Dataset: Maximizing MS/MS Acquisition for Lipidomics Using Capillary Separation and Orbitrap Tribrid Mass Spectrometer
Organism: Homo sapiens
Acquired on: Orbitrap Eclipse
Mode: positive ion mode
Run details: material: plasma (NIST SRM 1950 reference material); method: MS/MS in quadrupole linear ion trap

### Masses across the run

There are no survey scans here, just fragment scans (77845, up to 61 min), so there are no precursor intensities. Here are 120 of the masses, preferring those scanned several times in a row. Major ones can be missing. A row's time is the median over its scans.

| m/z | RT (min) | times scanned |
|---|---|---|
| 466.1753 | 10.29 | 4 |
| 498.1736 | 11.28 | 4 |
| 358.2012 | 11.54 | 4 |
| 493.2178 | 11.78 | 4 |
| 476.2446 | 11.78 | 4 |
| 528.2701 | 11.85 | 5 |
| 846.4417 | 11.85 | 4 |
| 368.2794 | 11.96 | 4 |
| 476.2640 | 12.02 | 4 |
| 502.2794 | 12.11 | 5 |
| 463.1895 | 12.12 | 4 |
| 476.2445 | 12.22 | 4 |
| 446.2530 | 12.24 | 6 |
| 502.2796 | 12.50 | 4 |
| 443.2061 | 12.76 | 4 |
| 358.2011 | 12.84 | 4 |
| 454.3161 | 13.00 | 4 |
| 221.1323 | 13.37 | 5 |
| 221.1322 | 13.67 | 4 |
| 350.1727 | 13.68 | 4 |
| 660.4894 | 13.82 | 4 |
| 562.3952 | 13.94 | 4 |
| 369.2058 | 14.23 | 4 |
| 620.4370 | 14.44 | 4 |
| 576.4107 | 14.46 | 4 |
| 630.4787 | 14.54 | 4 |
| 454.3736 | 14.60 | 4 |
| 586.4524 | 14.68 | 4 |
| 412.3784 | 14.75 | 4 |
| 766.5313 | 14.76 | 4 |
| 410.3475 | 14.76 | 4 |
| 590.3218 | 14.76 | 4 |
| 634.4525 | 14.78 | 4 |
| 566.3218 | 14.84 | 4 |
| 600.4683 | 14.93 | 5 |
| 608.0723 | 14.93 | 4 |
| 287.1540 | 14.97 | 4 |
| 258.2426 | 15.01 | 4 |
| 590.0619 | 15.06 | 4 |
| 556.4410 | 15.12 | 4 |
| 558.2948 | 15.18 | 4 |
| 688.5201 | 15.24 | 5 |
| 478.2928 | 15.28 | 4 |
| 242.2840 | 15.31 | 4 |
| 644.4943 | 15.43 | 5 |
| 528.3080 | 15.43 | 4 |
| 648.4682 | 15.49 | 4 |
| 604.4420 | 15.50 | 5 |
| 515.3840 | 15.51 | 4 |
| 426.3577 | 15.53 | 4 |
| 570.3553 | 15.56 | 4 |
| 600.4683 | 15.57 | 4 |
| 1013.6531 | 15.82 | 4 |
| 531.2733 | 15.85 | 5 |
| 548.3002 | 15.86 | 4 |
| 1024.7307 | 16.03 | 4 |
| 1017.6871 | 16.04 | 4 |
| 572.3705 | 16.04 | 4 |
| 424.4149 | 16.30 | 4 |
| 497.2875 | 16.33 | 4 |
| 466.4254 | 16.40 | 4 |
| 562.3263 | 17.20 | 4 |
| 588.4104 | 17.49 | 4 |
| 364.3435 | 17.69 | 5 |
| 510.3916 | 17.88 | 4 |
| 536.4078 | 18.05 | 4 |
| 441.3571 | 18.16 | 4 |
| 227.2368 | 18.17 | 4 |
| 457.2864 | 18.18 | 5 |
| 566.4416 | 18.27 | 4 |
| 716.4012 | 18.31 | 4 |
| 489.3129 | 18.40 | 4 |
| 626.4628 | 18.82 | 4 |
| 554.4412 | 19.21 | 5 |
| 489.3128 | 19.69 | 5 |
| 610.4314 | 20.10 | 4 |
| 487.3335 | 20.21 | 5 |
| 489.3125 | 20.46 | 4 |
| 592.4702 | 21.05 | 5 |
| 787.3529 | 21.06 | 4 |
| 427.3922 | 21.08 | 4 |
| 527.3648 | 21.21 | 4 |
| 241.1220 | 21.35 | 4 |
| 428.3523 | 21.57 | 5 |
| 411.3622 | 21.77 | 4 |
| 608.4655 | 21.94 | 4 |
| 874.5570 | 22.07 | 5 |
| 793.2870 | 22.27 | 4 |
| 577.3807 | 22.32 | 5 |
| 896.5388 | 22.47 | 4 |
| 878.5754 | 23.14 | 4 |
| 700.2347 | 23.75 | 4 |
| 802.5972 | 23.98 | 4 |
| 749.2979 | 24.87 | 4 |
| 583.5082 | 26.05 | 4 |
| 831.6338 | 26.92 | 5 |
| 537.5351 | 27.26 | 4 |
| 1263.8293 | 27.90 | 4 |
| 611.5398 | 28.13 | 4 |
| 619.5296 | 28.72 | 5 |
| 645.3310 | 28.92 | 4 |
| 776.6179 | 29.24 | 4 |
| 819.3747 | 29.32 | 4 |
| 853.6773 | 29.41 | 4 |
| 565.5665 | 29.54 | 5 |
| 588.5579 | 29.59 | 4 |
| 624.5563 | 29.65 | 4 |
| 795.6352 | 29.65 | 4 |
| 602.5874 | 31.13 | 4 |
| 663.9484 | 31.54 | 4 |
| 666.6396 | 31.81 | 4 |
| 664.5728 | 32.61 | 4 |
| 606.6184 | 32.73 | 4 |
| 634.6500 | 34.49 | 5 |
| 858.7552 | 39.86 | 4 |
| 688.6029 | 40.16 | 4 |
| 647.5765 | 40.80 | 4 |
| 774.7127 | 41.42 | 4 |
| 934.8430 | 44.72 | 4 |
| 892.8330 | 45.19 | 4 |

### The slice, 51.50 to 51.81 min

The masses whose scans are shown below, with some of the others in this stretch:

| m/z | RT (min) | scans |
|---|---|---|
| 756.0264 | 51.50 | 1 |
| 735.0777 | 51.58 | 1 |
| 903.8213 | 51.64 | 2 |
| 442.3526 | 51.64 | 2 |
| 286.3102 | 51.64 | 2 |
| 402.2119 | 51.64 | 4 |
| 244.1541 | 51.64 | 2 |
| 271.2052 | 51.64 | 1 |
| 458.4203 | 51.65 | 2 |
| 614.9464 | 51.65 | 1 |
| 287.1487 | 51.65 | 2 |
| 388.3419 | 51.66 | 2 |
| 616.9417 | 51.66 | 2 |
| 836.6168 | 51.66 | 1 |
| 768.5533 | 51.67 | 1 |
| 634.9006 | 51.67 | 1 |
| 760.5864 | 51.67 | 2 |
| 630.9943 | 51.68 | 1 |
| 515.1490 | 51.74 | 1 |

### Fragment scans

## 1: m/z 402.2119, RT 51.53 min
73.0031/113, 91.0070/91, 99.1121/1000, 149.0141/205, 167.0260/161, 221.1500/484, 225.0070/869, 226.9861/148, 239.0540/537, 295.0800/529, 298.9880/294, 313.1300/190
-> Reads as siloxane background ion. A better scan would help confirm this.

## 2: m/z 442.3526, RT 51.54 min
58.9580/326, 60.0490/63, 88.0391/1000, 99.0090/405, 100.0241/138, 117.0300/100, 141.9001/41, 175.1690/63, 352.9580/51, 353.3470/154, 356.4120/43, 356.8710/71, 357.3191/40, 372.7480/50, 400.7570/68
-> Ion formula probably C25H48NO5+.

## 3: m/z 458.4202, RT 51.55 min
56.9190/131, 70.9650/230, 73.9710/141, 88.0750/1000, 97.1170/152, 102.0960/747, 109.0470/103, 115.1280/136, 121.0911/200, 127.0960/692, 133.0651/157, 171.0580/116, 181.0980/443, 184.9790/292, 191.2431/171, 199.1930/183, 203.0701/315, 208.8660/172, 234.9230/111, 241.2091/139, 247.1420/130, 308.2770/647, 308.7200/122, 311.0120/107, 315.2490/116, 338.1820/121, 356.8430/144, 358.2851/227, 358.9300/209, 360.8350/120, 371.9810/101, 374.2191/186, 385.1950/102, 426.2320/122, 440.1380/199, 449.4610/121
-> Ion formula probably C27H56NO4+. Some main peaks are unassigned, so the spectrum may be mixed.

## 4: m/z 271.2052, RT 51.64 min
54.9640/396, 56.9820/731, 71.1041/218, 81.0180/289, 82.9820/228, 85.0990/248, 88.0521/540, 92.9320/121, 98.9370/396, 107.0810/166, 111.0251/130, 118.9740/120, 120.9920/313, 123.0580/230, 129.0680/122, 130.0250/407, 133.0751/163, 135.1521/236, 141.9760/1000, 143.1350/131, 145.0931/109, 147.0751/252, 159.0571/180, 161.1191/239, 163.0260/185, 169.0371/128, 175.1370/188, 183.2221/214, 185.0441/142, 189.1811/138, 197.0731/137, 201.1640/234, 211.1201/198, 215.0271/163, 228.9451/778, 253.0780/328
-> Unknown.

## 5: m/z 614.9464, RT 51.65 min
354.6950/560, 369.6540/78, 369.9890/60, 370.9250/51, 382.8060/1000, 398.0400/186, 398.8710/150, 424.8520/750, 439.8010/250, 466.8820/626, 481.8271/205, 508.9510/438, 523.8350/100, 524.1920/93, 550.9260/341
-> Reads as inorganic or metal-containing ion.

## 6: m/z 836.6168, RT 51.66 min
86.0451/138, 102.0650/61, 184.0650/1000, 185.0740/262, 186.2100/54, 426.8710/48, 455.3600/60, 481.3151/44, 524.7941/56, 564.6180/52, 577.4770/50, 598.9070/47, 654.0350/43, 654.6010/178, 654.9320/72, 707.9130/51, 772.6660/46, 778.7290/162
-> Tentatively the lipid PA 45:6 (C48H83O8P, [M+NH4]+).
Peak assignments: 654.6010 C40H80NO5+

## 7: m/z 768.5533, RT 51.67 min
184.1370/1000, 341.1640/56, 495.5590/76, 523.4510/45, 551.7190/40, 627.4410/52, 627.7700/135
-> Ion formula probably C43H79NO8P+.
Peak assignments: 523.4510 C36H59O2+

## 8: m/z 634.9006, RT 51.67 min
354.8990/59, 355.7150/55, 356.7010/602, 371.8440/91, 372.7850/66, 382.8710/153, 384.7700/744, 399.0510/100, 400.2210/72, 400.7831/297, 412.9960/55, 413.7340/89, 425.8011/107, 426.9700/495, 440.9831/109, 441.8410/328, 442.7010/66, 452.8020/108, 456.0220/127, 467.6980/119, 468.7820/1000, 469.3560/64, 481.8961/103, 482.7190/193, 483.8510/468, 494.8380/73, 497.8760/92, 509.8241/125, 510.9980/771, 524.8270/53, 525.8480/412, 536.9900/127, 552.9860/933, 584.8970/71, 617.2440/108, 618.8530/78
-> Reads as inorganic or metal-containing ion.

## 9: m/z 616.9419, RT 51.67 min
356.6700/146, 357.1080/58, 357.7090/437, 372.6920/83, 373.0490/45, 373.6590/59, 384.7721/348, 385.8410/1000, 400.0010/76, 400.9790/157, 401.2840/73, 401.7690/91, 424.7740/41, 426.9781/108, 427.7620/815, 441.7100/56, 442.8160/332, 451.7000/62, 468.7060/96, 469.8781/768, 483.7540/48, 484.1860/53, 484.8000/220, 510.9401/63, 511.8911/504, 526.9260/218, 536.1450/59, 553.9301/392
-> Reads as inorganic or metal-containing ion.

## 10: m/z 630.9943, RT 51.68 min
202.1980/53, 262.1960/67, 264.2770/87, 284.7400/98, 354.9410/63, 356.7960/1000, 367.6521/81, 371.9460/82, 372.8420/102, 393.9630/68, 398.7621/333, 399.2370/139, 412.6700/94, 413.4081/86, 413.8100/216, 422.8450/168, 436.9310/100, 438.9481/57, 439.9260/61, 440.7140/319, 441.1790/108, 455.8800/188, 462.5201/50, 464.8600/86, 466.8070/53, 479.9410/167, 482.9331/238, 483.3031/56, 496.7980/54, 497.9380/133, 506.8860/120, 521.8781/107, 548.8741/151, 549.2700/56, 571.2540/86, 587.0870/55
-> Reads as inorganic or metal-containing ion.

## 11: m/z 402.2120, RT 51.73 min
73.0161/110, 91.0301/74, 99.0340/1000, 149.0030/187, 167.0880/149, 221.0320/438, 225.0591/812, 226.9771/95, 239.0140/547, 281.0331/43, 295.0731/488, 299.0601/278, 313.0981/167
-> Reads as siloxane background ion. A better scan would help confirm this.

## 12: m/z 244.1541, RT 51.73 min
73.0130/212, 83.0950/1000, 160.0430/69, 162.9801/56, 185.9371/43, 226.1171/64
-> Composition C12H22NO4+; not identified further. A better scan would help confirm this. Some main peaks are unassigned, so the spectrum may be mixed.

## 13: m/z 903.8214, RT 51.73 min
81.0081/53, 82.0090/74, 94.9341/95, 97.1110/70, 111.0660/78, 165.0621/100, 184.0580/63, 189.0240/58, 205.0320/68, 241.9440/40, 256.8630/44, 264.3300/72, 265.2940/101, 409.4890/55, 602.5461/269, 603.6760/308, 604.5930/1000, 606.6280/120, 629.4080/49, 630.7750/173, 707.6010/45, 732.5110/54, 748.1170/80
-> Ion formula probably C57H108NO6+. The selected precursor is its M+1 isotope peak.

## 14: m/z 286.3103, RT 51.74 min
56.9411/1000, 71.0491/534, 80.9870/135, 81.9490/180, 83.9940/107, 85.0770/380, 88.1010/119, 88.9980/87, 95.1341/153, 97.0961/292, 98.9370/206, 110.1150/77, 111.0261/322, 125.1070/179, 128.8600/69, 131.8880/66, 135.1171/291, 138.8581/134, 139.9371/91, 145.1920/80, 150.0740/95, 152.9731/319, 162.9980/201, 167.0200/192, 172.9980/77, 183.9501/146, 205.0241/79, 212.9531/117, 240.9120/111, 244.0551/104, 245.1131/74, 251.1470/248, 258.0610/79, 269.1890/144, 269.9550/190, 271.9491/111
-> Ion formula probably C18H40NO+. Some main peaks are unassigned, so the spectrum may be mixed.

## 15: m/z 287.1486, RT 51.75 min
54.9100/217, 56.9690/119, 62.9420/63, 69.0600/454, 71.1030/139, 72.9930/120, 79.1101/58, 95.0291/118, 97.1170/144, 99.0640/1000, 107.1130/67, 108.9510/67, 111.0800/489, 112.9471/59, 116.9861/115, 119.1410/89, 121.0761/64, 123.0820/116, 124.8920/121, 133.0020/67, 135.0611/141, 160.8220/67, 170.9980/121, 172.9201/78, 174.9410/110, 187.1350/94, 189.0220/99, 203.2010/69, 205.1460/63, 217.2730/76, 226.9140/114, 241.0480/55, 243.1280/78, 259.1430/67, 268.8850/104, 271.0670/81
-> No confident match or formula.

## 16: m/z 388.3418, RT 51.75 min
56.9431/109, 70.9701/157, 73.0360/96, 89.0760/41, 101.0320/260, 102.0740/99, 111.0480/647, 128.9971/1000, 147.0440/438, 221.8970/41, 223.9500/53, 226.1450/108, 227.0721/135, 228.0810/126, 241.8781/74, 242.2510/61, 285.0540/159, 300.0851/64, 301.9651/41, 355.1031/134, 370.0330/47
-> Ion formula probably C22H46NO4+. Some main peaks are unassigned, so the spectrum may be mixed.

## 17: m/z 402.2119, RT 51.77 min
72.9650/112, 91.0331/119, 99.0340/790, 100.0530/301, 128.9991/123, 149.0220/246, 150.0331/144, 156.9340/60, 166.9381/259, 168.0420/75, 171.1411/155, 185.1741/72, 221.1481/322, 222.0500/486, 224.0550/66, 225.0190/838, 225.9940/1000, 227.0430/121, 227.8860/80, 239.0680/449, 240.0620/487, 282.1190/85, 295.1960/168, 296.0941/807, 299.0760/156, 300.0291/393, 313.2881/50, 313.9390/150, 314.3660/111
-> Reads as siloxane background ion. A better scan would help confirm this.

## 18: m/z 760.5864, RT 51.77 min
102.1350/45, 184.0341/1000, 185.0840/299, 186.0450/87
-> Composition C42H83NO8P+; not identified further. A better scan would help confirm this.

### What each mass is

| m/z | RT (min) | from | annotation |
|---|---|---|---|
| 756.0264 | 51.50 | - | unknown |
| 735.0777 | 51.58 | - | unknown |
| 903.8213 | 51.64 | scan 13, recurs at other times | perhaps an isotope peak of C57H108NO6+ (perhaps background, or a peak's tail) |
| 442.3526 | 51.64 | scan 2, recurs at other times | tentatively C25H48NO5+ (perhaps background, or a peak's tail) |
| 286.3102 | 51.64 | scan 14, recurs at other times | tentatively C18H40NO+ (the spectrum may be mixed) (perhaps background, or a peak's tail) |
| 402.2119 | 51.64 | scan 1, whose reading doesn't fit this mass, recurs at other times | unknown (perhaps background, or a peak's tail) |
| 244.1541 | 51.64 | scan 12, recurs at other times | probably C12H22NO4+ (the spectrum may be mixed) (perhaps background, or a peak's tail) |
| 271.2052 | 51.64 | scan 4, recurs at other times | unknown (perhaps background, or a peak's tail) |
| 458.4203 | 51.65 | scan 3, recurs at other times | tentatively C27H56NO4+ (the spectrum may be mixed) (perhaps background, or a peak's tail) |
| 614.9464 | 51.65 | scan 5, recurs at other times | probably an inorganic or metal-containing ion (perhaps background, or a peak's tail) |
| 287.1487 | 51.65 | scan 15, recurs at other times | unknown (perhaps background, or a peak's tail) |
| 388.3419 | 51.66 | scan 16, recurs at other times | tentatively C22H46NO4+ (the spectrum may be mixed) (perhaps background, or a peak's tail) |
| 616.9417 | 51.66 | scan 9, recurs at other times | probably an inorganic or metal-containing ion (perhaps background, or a peak's tail) |
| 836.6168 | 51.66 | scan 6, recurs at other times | tentatively PA 45:6, C48H83O8P [M+NH4]+ (perhaps background, or a peak's tail) |
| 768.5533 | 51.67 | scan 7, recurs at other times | tentatively C43H79NO8P+ (perhaps background, or a peak's tail) |
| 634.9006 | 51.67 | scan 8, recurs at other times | probably an inorganic or metal-containing ion (perhaps background, or a peak's tail) |
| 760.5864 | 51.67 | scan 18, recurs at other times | probably C42H83NO8P+ (perhaps background, or a peak's tail) |
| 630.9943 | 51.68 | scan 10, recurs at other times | probably an inorganic or metal-containing ion (perhaps background, or a peak's tail) |
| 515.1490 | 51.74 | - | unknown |